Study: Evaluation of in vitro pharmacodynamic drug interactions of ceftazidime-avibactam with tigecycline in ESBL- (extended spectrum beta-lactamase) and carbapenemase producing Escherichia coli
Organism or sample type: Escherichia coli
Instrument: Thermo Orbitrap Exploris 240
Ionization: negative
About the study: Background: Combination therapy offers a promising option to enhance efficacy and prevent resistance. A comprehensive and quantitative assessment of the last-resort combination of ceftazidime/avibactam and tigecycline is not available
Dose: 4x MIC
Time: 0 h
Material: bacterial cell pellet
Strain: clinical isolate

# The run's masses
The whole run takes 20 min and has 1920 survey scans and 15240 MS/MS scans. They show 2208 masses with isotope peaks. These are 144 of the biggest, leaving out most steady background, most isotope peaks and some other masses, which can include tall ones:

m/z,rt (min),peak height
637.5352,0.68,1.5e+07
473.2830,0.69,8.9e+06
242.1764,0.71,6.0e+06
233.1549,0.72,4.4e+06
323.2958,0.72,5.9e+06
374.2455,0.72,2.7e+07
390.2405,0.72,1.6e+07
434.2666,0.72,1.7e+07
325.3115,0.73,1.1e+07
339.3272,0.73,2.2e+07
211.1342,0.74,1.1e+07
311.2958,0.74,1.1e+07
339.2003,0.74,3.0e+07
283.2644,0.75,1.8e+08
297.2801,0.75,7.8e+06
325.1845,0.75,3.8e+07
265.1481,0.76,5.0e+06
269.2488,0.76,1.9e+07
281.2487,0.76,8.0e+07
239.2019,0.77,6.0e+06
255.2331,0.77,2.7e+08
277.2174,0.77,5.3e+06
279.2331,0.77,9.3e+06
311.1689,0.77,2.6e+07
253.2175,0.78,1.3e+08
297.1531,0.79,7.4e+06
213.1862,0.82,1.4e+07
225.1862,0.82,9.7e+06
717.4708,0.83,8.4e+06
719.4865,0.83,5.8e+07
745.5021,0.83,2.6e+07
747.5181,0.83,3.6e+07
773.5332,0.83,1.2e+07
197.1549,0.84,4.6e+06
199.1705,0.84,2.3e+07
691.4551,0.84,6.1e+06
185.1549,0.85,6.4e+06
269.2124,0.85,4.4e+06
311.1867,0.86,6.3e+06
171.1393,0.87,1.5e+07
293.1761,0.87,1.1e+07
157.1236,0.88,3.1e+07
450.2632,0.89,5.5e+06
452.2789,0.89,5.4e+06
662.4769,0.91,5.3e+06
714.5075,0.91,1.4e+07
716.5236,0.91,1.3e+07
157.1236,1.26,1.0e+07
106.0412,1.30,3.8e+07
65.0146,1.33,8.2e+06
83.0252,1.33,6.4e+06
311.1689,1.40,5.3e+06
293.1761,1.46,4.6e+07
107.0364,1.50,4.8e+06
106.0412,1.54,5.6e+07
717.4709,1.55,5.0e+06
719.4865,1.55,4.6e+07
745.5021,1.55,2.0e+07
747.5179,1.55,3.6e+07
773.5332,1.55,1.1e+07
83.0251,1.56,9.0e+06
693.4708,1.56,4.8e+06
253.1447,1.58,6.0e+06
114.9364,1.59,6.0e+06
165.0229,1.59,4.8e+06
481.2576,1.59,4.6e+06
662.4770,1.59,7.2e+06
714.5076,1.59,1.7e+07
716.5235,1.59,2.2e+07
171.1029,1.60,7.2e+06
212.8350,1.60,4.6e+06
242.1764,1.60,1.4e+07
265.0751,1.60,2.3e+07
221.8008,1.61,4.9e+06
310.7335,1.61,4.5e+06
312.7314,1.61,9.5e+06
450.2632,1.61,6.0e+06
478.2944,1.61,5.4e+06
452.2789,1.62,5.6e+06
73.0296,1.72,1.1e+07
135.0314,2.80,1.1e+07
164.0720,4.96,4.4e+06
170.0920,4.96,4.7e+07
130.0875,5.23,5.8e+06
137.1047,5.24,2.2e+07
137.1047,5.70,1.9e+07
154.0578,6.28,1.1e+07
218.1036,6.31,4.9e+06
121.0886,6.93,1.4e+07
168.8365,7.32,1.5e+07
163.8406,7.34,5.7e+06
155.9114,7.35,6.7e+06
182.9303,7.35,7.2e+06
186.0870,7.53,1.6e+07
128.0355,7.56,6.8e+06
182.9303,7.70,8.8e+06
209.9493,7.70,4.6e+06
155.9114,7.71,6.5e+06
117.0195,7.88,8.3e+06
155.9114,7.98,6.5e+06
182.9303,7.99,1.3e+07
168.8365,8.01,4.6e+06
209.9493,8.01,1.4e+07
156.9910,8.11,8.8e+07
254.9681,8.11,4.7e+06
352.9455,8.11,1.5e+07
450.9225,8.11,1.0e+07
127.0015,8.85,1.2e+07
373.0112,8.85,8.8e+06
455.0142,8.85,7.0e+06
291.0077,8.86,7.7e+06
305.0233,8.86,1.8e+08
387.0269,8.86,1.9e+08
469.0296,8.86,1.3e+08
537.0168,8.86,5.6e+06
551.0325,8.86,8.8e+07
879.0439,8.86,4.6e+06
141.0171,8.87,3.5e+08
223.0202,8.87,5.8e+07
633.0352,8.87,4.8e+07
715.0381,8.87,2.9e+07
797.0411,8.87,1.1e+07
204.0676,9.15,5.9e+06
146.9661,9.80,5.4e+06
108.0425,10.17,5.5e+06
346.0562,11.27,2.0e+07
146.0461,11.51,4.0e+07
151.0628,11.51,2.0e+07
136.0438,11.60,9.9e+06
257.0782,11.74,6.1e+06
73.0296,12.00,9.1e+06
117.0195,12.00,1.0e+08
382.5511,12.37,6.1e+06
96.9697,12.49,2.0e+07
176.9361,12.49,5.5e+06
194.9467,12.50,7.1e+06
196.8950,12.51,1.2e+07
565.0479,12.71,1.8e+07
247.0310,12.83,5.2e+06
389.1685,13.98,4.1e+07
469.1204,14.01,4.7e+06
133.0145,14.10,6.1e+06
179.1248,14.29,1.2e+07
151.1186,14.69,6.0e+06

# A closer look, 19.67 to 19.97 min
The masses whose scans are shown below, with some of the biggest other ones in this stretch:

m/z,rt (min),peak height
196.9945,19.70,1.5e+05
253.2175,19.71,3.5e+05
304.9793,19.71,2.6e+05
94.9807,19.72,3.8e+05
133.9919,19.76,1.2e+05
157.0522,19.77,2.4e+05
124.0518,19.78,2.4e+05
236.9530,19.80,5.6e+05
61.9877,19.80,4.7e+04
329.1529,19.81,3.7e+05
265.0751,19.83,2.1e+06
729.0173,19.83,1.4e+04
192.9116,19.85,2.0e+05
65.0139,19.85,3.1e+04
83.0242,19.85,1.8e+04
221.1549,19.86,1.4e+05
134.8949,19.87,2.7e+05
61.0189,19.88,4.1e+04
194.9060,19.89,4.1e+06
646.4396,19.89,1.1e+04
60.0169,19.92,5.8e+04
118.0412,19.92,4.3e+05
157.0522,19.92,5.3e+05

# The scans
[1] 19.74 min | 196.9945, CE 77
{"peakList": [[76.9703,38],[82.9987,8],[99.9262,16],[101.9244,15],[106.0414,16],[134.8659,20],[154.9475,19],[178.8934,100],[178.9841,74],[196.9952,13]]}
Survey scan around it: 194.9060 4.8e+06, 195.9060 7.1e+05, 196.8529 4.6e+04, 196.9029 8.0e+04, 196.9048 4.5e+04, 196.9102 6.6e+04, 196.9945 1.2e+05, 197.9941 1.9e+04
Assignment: Reads as inorganic or metal-containing ion. The spectrum may be mixed.

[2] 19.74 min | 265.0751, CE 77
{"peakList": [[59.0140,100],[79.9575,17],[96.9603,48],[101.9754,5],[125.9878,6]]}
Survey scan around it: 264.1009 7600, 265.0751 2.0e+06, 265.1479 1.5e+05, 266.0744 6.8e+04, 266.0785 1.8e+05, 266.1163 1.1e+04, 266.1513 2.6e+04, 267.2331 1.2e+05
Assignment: C10H17O6S-; most likely C10H18O6S as [M-H]-. No structure assigned. A better scan would help confirm this.
Peaks: m/z 59.0140 C2H3O2- | m/z 96.9603 HO4S-

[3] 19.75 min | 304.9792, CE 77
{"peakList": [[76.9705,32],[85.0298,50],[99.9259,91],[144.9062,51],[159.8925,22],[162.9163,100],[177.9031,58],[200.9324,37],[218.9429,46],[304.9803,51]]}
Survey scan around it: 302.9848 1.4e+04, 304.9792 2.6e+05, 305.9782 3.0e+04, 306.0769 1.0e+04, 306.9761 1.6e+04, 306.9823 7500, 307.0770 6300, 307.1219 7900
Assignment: Reads as inorganic or metal-containing ion.

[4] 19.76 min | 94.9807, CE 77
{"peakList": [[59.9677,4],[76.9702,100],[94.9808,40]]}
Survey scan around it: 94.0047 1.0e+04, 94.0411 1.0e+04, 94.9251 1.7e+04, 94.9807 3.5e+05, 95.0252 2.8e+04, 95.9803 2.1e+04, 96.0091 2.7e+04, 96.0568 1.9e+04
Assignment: Ion formula CH3O3S-; adduct and structure open. A better scan would help confirm this.
Chance of each structure for CH4O3S [M-H]-: 19% Methanesulfonic acid, CS(=O)(=O)O | 3% C=S(=O)(O)O | 78% not listed
Peaks: m/z 76.9702 CHO2S- | m/z 94.9808 precursor

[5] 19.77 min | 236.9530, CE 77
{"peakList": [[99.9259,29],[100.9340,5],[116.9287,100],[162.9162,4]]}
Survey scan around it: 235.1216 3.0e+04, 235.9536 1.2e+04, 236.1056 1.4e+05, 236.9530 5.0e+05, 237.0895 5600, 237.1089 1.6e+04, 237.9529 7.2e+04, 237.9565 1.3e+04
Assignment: Reads as inorganic or metal-containing ion. A better scan would help confirm this.

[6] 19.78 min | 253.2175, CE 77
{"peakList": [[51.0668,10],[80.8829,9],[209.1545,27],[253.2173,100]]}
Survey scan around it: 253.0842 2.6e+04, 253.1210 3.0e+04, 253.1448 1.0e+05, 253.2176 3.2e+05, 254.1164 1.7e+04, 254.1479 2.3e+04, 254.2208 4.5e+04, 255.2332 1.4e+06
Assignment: C16H29O2-; most likely C16H30O2 as [M-H]-. No structure assigned.
Peaks: m/z 209.1545 C13H21O2- | m/z 253.2173 precursor

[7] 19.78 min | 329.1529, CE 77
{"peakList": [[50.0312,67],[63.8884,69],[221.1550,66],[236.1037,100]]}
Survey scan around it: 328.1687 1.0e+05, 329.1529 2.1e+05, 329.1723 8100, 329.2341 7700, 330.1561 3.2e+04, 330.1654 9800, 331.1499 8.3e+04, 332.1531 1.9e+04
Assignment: Best ion formula, uncertain: C17H26ClO4-.

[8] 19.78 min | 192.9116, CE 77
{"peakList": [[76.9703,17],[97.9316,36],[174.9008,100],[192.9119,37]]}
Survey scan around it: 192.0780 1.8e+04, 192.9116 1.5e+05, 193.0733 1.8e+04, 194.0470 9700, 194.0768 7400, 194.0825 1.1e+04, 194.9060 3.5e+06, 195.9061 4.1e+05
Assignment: Reads as inorganic or metal-containing ion. A better scan would help confirm this.

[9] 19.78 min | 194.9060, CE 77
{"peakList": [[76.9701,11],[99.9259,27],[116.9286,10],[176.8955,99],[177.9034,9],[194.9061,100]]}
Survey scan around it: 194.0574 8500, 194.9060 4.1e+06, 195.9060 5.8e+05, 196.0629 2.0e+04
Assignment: Reads as inorganic or metal-containing ion.

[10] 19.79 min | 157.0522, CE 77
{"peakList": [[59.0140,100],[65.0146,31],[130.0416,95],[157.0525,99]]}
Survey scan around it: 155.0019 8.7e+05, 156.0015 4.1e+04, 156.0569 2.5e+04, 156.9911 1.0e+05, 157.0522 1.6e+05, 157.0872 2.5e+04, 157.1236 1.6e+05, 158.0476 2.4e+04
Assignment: C8H5N4-; most likely C8H6N4 as [M-H]-. No structure assigned. The spectrum may be mixed.
Chance of each structure for C8H6N4 [M-H]-: 6% [3-(cyanoamino)phenyl]cyanamide, N#CNc1cccc(NC#N)c1 | 6% [2-(cyanoamino)phenyl]cyanamide, N#CNc1ccccc1NC#N | 5% quinoxaline-2,3-diimine, N=C1N=c2ccccc2=NC1=N | 4% [4-(cyanoamino)phenyl]cyanamide, N#CNc1ccc(NC#N)cc1 | 79% not listed
Peaks: m/z 65.0146 C3HN2- | m/z 130.0416 C7H4N3- | m/z 157.0525 precursor

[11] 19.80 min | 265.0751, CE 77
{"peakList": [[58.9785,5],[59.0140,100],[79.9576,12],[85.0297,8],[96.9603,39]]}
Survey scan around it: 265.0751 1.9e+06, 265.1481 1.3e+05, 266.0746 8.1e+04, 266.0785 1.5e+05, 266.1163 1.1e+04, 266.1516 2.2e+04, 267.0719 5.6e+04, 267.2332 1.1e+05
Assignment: Ion formula C10H17O6S-; adduct and structure open. A better scan would help confirm this.
Peaks: m/z 59.0140 C2H3O2- | m/z 85.0297 C4H5O2- | m/z 96.9603 HO4S-

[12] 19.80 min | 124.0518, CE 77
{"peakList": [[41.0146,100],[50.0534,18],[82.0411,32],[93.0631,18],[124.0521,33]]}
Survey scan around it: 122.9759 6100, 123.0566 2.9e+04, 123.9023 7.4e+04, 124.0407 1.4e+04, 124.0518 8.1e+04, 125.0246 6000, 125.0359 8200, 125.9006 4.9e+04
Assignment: C5H6N3O-; most likely C5H7N3O as [M-H]-. No structure assigned. The spectrum may be mixed.
Peaks: m/z 82.0411 C3H4N3- | m/z 124.0521 precursor

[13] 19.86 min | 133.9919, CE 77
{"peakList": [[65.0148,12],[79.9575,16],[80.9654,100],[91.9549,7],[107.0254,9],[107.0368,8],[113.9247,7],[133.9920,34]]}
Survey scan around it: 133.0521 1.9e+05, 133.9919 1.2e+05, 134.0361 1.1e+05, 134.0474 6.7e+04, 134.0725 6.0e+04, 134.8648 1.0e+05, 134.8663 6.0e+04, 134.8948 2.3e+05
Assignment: Likely 2-cyanoethanesulfonic acid, N#CCCS(=O)(=O)O (C3H5NO3S, [M-H]-). Class: Organic sulfonic acids and derivatives. A better scan would help confirm this. The spectrum may be mixed.
Chance of each structure for C3H5NO3S [M-H]-: 74% 2-cyanoethanesulfonic acid, N#CCCS(=O)(=O)O | 26% not listed
Peaks: m/z 80.9654 HO3S- | m/z 133.9920 precursor

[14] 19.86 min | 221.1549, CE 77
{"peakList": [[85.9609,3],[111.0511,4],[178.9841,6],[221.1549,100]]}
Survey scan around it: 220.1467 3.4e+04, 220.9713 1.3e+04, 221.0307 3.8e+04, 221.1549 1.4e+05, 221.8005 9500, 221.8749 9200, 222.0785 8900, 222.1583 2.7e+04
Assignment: Ion formula C14H21O2-; adduct and structure open. Possibly formed in the source.

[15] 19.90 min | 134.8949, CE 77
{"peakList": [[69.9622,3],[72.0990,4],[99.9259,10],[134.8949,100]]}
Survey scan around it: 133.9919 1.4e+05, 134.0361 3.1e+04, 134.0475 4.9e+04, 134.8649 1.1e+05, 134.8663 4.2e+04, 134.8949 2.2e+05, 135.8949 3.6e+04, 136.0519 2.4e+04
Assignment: Reads as inorganic or metal-containing ion. A better scan would help confirm this.

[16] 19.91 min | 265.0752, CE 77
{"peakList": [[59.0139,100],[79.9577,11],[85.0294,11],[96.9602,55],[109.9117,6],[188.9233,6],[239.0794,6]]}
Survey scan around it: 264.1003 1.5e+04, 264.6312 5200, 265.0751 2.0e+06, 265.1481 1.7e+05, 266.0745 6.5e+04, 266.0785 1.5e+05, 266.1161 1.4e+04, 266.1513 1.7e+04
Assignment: Best ion formula, uncertain: C10H17O6S-. A better scan would help confirm this.
Peaks: m/z 59.0139 C2H3O2- | m/z 85.0294 C4H5O2- | m/z 96.9602 HO4S-

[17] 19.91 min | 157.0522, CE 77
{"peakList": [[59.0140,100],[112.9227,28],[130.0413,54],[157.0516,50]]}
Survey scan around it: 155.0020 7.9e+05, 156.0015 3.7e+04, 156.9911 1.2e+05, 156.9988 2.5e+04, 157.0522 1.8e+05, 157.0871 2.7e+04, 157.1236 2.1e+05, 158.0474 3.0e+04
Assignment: Ion formula C8H5N4-; adduct and structure open. A better scan would help confirm this. The spectrum may be mixed.

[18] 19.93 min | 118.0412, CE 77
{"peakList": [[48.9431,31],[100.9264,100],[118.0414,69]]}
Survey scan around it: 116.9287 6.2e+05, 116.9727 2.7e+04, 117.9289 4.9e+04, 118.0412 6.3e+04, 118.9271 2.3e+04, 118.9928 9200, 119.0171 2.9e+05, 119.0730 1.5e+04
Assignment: Ion formula C6H4N3-; adduct and structure open. A better scan would help confirm this.

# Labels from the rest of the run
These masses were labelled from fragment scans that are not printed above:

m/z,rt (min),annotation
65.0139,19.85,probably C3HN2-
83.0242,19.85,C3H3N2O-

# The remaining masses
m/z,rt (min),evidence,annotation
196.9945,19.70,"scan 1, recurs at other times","probably an inorganic or metal-containing ion (perhaps background, or a peak's tail)"
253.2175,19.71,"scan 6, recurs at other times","probably C16H30O2 [M-H]- (perhaps background, or a peak's tail)"
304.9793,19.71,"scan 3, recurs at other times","probably an inorganic or metal-containing ion (perhaps background, or a peak's tail)"
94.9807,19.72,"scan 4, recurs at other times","probably CH3O3S- (perhaps background, or a peak's tail)"
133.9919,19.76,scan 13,"likely 2-cyanoethanesulfonic acid, C3H5NO3S [M-H]- (the spectrum may be mixed)"
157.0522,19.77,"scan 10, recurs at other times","probably C8H6N4 [M-H]- (the spectrum may be mixed) (perhaps background, or a peak's tail)"
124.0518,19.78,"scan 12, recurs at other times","probably C5H7N3O [M-H]- (the spectrum may be mixed) (perhaps background, or a peak's tail)"
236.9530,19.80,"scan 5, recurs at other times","probably an inorganic or metal-containing ion (perhaps background, or a peak's tail)"
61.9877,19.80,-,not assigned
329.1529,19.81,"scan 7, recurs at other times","tentatively C17H26ClO4- (perhaps background, or a peak's tail)"
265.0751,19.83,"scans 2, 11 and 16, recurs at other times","probably C10H18O6S [M-H]- (perhaps background, or a peak's tail)"
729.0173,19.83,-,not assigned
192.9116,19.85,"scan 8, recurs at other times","probably an inorganic or metal-containing ion (perhaps background, or a peak's tail)"
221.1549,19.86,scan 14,probably C14H21O2-
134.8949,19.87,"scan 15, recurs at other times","probably an inorganic or metal-containing ion (perhaps background, or a peak's tail)"
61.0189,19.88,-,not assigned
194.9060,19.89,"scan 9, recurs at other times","probably an inorganic or metal-containing ion (perhaps background, or a peak's tail)"
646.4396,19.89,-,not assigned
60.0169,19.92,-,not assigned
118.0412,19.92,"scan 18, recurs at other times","probably C6H4N3- (perhaps background, or a peak's tail)"
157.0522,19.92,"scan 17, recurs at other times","probably C8H5N4- (the spectrum may be mixed) (perhaps background, or a peak's tail)"